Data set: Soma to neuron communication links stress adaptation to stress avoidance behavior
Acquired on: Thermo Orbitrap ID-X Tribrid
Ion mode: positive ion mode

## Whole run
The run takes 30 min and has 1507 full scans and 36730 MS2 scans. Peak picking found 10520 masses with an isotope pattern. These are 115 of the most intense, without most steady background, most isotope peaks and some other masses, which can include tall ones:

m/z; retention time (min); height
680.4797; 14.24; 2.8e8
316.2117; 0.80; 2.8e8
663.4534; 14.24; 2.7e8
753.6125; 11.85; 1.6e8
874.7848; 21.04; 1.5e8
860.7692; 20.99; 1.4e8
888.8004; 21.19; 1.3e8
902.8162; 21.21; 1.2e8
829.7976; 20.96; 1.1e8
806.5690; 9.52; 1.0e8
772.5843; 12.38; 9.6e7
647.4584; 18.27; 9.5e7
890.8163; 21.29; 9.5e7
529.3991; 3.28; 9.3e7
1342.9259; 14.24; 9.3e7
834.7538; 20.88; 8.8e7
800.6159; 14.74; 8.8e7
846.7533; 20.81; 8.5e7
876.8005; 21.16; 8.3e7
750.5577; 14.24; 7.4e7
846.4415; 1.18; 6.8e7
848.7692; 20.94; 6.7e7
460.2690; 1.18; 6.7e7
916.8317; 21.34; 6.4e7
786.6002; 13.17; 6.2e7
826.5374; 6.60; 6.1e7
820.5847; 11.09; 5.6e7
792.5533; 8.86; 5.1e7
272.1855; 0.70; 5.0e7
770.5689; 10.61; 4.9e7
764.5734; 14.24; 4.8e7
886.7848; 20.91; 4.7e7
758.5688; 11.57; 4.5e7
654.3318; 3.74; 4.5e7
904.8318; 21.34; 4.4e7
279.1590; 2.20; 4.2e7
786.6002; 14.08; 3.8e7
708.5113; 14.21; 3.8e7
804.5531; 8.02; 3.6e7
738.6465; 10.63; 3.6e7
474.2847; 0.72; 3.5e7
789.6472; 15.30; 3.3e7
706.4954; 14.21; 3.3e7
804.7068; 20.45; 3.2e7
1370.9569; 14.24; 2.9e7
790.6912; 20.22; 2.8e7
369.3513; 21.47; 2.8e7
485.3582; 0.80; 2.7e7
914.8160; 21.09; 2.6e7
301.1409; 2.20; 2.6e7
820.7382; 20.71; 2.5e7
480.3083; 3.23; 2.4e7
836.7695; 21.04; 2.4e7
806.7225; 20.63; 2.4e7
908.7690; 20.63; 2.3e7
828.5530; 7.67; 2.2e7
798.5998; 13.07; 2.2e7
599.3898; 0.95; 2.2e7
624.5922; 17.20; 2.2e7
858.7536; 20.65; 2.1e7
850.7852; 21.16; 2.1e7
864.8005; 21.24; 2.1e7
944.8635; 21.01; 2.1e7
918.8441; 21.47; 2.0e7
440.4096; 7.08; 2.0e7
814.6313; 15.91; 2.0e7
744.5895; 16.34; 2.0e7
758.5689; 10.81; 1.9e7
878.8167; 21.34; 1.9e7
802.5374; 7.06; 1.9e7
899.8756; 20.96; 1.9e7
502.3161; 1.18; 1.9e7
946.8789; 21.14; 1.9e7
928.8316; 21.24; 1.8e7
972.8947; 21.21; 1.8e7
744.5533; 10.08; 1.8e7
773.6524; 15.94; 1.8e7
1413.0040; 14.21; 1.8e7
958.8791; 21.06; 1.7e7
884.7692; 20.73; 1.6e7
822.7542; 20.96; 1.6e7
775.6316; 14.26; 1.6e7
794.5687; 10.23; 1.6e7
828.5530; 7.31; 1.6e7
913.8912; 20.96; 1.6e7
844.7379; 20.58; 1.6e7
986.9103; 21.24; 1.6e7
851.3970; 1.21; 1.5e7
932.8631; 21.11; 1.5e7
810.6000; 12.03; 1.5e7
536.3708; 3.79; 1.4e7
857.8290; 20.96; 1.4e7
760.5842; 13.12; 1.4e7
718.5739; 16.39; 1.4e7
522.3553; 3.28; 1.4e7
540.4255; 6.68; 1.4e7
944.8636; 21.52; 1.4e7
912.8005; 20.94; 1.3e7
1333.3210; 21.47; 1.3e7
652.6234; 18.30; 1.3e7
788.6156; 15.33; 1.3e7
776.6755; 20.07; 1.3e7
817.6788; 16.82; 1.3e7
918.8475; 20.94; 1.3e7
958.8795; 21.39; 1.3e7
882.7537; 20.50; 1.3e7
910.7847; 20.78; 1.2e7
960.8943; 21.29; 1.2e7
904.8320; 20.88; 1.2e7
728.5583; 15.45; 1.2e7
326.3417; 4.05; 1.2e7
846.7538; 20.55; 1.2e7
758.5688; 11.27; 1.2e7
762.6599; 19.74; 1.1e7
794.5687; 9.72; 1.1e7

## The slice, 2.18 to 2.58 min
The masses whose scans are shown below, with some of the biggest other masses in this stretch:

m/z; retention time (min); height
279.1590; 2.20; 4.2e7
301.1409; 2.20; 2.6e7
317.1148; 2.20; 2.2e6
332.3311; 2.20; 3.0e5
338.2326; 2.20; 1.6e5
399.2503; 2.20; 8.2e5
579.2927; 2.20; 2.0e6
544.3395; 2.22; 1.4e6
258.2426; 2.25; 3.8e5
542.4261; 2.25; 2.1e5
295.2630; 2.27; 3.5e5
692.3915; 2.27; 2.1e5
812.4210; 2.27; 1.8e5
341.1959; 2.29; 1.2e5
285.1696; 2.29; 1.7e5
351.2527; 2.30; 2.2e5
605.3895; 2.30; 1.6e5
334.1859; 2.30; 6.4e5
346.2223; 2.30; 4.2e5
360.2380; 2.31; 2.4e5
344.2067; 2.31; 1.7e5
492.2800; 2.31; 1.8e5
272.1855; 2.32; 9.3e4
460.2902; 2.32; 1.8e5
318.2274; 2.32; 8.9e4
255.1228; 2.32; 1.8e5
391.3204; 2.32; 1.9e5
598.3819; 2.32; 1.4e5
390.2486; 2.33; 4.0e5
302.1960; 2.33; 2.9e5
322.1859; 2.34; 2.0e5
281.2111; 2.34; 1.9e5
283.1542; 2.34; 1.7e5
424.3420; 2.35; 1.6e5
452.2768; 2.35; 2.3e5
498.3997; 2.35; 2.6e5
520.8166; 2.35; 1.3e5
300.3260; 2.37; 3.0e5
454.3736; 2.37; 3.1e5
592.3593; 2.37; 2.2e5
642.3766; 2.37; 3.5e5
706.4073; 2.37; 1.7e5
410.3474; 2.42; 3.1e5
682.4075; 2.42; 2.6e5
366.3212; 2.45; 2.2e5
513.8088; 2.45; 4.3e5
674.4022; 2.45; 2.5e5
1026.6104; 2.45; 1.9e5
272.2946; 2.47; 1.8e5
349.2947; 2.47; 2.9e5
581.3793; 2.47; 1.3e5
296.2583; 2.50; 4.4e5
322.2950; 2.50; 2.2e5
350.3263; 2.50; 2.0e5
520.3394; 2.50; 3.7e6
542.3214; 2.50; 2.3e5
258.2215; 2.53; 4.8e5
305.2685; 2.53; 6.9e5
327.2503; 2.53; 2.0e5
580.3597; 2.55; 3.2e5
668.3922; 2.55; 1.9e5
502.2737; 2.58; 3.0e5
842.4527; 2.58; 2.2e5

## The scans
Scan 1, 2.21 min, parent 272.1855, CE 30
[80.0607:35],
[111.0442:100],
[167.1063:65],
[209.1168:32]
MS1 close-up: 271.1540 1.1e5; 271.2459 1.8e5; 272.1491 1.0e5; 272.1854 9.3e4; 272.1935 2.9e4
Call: The ion is C14H26NO4+.
Assigned peaks: 111.0442 C6H7O2+; 167.1063 C10H15O2+; 209.1168 C12H17O3+

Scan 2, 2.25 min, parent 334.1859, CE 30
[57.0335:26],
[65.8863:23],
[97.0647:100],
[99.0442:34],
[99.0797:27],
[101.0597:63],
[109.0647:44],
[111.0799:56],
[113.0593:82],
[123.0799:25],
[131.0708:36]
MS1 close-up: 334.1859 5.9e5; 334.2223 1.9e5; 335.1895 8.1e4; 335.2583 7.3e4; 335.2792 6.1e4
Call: The ion is C15H28NO7+.
Assigned peaks: 57.0335 C3H5O+; 97.0647 C6H9O+; 99.0442 C5H7O2+; 99.0797 C6H11O+; 101.0597 C5H9O2+; 109.0647 C7H9O+; 111.0799 C7H11O+; 113.0593 C6H9O2+; 123.0799 C8H11O+; 131.0708 C6H11O3+

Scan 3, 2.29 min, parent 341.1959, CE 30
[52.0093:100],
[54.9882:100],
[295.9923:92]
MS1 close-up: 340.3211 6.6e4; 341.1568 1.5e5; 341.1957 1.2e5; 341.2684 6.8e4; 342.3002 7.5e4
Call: Best ion formula, uncertain: C18H29O6+. This scan alone may not settle the call. The spectrum may be mixed.

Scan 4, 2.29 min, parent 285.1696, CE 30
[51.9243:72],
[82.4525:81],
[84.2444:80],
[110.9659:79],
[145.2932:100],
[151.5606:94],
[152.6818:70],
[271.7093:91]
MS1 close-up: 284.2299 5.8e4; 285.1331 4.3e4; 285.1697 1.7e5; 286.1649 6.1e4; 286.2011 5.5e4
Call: Best ion formula, uncertain: C15H25O5+. This scan alone may not settle the call. Much of the strong signal is not assigned to this ion.

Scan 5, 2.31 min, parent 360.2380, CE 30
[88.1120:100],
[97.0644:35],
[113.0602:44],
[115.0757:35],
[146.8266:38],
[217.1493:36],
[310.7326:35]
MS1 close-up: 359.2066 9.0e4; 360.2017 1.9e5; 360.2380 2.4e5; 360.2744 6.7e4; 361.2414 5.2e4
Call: Best ion formula, uncertain: C18H34NO6+. This scan alone may not settle the call. The spectrum may be mixed.
Assigned peaks: 88.1120 C5H14N+; 97.0644 C6H9O+; 113.0602 C6H9O2+; 115.0757 C6H11O2+

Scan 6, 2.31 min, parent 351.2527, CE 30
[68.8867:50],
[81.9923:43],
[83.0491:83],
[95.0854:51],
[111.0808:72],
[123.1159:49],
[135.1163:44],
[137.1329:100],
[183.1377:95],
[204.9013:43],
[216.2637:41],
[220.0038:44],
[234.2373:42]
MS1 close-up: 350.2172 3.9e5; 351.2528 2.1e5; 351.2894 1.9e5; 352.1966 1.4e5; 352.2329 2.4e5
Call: Best ion formula, uncertain: C21H35O4+. The spectrum may be mixed.
Assigned peaks: 83.0491 C5H7O+; 95.0854 C7H11+; 111.0808 C7H11O+; 123.1159 C9H15+; 135.1163 C10H15+; 137.1329 C10H17+; 183.1377 C11H19O2+

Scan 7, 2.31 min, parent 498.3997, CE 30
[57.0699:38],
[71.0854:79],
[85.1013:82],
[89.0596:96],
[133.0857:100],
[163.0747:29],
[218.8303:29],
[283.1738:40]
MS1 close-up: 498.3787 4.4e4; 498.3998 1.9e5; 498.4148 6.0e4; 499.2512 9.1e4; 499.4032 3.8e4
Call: Tentatively CCCCCCCCCCCOCCOCCOCCOCCOCCOCCOCCO or a related isomer (C25H52O8, [M+NH4]+). Class: Organooxygen compounds.
Assigned peaks: 57.0699 C4H9+; 71.0854 C5H11+; 85.1013 C6H13+; 89.0596 C4H9O2+; 133.0857 C6H13O3+; 163.0747 C10H11O2+; 283.1738 C12H27O7+

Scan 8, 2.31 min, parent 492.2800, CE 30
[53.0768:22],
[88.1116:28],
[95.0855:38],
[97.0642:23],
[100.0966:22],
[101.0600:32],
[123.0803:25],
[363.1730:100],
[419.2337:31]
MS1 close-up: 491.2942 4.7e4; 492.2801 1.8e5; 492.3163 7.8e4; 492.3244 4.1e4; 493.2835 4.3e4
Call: Small ions: 123.0803 C8H11O+, 97.0642 C6H9O+, 95.0855 C7H11+, 88.1116 C5H14N+. The spectrum may be mixed.

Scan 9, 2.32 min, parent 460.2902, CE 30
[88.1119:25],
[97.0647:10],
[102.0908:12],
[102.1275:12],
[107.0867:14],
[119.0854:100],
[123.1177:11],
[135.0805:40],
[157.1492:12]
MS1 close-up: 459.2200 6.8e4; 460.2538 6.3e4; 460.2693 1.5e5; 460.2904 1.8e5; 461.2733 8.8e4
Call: Best ion formula, uncertain: C23H42NO8+. This spectrum alone may not be enough to confirm it. The spectrum may be mixed.
Assigned peaks: 97.0647 C6H9O+; 119.0854 C9H11+; 135.0805 C9H11O+

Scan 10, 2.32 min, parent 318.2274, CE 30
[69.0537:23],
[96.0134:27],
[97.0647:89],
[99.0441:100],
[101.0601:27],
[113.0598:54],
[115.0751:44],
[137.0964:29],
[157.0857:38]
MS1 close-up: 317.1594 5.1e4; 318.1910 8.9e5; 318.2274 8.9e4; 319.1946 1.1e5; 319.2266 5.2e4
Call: Best ion formula, uncertain: C16H32NO5+. The spectrum may be mixed.
Assigned peaks: 97.0647 C6H9O+; 99.0441 C5H7O2+; 101.0601 C5H9O2+; 113.0598 C6H9O2+; 115.0751 C6H11O2+; 137.0964 C9H13O+; 157.0857 C8H13O3+

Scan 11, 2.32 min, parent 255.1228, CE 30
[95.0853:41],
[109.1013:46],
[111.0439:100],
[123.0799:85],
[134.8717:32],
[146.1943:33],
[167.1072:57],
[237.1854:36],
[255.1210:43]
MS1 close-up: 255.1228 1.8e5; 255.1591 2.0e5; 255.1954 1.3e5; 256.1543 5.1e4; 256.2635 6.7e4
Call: Best ion formula, uncertain: C13H19O5+. This scan alone may not settle the call. The spectrum may be mixed.
Assigned peaks: 95.0853 C7H11+; 109.1013 C8H13+; 111.0439 C6H7O2+; 123.0799 C8H11O+; 167.1072 C10H15O2+ loss of C3H4O3; 255.1210 precursor

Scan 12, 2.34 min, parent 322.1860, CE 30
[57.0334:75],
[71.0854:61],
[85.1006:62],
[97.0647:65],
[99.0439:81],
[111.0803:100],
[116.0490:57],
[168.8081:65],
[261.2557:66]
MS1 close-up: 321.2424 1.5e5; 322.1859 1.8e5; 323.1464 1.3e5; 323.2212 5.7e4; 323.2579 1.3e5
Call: Best ion formula, uncertain: C14H28NO7+. Another ion of the same compound would help confirm this.
Assigned peaks: 57.0334 C3H5O+; 71.0854 C5H11+; 85.1006 C6H13+; 97.0647 C6H9O+; 99.0439 C5H7O2+; 111.0803 C7H11O+; 116.0490 C8H6N+

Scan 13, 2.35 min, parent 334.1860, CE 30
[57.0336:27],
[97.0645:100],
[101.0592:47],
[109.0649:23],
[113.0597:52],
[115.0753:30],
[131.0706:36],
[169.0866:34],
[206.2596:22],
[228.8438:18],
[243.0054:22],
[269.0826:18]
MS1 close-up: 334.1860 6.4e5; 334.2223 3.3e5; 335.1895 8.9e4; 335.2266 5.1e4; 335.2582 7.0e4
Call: Ion C15H28NO7+, likely [M+NH4]+ of C15H24O7; structure open.
Assigned peaks: 57.0336 C3H5O+; 97.0645 C6H9O+; 101.0592 C5H9O2+; 109.0649 C7H9O+; 113.0597 C6H9O2+; 115.0753 C6H11O2+; 131.0706 C6H11O3+; 169.0866 C9H13O3+

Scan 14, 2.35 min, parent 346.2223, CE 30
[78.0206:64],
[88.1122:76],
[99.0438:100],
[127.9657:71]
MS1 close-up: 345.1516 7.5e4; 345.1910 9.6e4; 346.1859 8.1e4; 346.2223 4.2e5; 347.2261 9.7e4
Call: The ion is C17H32NO6+. This scan alone may not settle the call.
Assigned peaks: 88.1122 C5H14N+; 99.0438 C5H7O2+

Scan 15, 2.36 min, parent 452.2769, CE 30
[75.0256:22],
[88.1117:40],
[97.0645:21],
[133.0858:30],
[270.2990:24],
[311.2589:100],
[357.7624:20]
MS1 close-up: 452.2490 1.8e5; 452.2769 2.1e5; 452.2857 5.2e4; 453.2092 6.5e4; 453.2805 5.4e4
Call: Best ion formula, uncertain: C21H43NO7P+. The spectrum may be mixed.

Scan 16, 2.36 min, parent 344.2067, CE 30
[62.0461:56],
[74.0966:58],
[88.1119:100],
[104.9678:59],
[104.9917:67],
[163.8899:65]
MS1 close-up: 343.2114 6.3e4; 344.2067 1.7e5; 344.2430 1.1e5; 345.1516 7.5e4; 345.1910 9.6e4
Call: Best ion formula, uncertain: C17H30NO6+. Another ion of the same compound would help confirm this. Much of the strong signal is not assigned to this ion. The spectrum may be mixed.

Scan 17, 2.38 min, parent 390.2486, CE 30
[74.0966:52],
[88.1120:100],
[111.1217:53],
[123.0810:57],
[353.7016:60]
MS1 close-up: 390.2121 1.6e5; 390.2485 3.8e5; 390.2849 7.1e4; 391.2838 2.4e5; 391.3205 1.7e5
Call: Best ion formula, uncertain: C19H36NO7+. This scan alone may not settle the call.
Assigned peaks: 74.0966 C4H12N+; 88.1120 C5H14N+; 123.0810 C8H11O+

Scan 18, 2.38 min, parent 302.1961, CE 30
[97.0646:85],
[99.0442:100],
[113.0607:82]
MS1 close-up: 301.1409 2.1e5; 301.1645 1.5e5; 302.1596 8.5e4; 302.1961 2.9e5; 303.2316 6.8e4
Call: The ion is C15H28NO5+.
Assigned peaks: 97.0646 C6H9O+; 99.0442 C5H7O2+

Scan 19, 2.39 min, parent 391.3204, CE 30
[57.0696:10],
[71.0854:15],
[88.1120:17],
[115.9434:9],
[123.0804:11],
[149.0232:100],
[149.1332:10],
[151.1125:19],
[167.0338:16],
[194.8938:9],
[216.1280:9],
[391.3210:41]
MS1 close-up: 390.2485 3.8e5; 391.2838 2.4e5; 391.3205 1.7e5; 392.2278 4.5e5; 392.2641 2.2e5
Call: The ion is C25H43O3+. This scan alone may not settle the call. The spectrum may be mixed.

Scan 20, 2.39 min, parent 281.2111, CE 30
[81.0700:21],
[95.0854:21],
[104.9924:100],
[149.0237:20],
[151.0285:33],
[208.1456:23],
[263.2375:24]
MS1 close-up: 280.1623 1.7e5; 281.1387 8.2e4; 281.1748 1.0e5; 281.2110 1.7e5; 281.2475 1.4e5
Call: Best ion formula, uncertain: C17H29O3+. This spectrum alone may not be enough to confirm it. Much of the strong signal is not assigned to this ion. The spectrum may be mixed.

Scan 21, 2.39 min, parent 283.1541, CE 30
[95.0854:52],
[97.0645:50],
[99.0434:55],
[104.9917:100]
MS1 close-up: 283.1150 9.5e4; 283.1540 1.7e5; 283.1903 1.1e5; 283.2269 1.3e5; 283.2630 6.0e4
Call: The ion is C15H23O5+. This scan alone may not settle the call. The spectrum may be mixed.
Assigned peaks: 95.0854 C7H11+; 97.0645 C6H9O+; 99.0434 C5H7O2+

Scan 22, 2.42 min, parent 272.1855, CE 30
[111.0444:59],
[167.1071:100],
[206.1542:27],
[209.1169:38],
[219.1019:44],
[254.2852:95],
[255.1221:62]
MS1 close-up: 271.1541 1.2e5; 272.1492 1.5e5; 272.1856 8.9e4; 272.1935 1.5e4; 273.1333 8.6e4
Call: Best ion formula, uncertain: C14H26NO4+. Another ion of the same compound would help confirm this. The spectrum may be mixed.
Assigned peaks: 111.0444 C6H7O2+; 167.1071 C10H15O2+; 206.1542 C13H20NO+; 209.1169 C12H17O3+

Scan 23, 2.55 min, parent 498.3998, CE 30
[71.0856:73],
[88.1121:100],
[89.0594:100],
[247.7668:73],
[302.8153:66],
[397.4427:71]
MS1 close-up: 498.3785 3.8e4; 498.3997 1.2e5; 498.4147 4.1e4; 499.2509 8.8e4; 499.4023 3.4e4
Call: Best ion formula, uncertain: C25H56NO8+. This scan alone may not settle the call. The spectrum may be mixed.
Assigned peaks: 71.0856 C5H11+; 89.0594 C4H9O2+

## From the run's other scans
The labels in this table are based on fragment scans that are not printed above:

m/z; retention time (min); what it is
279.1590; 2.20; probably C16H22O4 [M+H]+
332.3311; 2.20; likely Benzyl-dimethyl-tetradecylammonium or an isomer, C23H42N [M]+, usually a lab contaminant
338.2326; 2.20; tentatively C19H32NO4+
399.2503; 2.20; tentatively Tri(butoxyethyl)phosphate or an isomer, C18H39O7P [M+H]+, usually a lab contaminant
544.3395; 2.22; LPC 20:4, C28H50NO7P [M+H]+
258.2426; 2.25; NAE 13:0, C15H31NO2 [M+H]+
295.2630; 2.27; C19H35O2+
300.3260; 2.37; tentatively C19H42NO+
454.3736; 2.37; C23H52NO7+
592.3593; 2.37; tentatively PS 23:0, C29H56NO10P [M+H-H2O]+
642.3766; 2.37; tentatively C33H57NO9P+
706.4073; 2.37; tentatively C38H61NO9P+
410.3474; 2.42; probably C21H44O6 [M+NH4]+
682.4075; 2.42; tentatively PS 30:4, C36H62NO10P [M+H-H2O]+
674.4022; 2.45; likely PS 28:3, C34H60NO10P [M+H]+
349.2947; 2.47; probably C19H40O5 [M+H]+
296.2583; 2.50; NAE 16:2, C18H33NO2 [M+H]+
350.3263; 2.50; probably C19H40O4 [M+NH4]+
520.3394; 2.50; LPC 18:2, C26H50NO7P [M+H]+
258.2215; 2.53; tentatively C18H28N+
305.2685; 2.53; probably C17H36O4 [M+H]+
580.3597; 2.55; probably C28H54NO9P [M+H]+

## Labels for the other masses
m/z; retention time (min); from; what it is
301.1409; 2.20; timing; probably [M+Na]+ of the molecule that gives 279.1590 (C16H22O4)
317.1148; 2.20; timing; probably [M+K]+ of the molecule that gives 279.1590 (C16H22O4)
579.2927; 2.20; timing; probably [2M+Na]+ of the molecule that gives 279.1590 (C16H22O4)
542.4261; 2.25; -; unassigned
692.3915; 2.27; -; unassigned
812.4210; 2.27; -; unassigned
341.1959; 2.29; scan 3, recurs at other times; tentatively C18H29O6+ (the spectrum may be mixed) (perhaps background, or a peak's tail)
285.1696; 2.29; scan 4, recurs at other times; tentatively C15H25O5+ (the spectrum may be mixed) (perhaps background, or a peak's tail)
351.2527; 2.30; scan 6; tentatively C21H35O4+ (the spectrum may be mixed)
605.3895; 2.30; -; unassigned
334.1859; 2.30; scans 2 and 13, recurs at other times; probably C15H24O7 [M+NH4]+ (perhaps background, or a peak's tail)
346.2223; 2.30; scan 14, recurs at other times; probably C17H32NO6+ (perhaps background, or a peak's tail)
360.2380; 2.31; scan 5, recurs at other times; tentatively C18H34NO6+ (the spectrum may be mixed) (perhaps background, or a peak's tail)
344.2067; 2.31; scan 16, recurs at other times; tentatively C17H30NO6+ (the spectrum may be mixed) (perhaps background, or a peak's tail)
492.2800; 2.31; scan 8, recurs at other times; unassigned (perhaps background, or a peak's tail)
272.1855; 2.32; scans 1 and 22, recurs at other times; C14H26NO4+ (perhaps background, or a peak's tail)
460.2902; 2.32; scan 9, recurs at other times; tentatively C23H42NO8+ (the spectrum may be mixed) (perhaps background, or a peak's tail)
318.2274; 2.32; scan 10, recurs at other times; tentatively C16H32NO5+ (the spectrum may be mixed) (perhaps background, or a peak's tail)
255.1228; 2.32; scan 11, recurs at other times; tentatively C13H19O5+ (the spectrum may be mixed) (perhaps background, or a peak's tail)
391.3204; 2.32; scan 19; probably C25H43O3+ (the spectrum may be mixed)
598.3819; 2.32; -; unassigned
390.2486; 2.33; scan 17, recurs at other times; tentatively C19H36NO7+ (perhaps background, or a peak's tail)
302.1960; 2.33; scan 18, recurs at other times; C15H28NO5+ (perhaps background, or a peak's tail)
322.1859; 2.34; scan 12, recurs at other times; tentatively C14H28NO7+ (perhaps background, or a peak's tail)
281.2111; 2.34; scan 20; tentatively C17H29O3+ (the spectrum may be mixed)
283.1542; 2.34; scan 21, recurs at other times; probably C15H23O5+ (the spectrum may be mixed) (perhaps background, or a peak's tail)
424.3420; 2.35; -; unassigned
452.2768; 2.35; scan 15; tentatively C21H43NO7P+ (the spectrum may be mixed)
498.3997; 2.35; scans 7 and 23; tentatively CCCCCCCCCCCOCCOCCOCCOCCOCCOCCOCCO or an isomer, C25H52O8 [M+NH4]+, usually a lab contaminant
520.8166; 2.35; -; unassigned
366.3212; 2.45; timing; probably [M+NH4]+ of the molecule that gives 349.2947 (C19H40O5)
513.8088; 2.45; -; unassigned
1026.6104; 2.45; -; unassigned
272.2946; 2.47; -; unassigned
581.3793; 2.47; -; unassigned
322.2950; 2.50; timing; probably [M+NH4]+ of the molecule that gives 305.2685 (C17H36O4)
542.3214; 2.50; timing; probably [M+Na]+ of the molecule that gives 520.3394 (LPC 18:2)
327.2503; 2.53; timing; probably [M+Na]+ of the molecule that gives 305.2685 (C17H36O4)
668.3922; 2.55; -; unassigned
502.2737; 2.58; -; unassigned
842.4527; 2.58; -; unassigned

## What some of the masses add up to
- At 2.20 min, 4 masses probably come from one molecule, C16H22O4: 279.1590 [M+H]+, 301.1409 [M+Na]+, 317.1148 [M+K]+ and 579.2927 [2M+Na]+.
- At 2.47 min, 2 masses probably come from one molecule, C19H40O5: 349.2947 [M+H]+ and 366.3212 [M+NH4]+.
- At 2.50 min, 2 masses probably come from one molecule, LPC 18:2 (C26H50NO7P): 520.3394 [M+H]+ and 542.3214 [M+Na]+.
- At 2.53 min, 3 masses probably come from one molecule, C17H36O4: 305.2685 [M+H]+, 327.2503 [M+Na]+ and 322.2950 [M+NH4]+.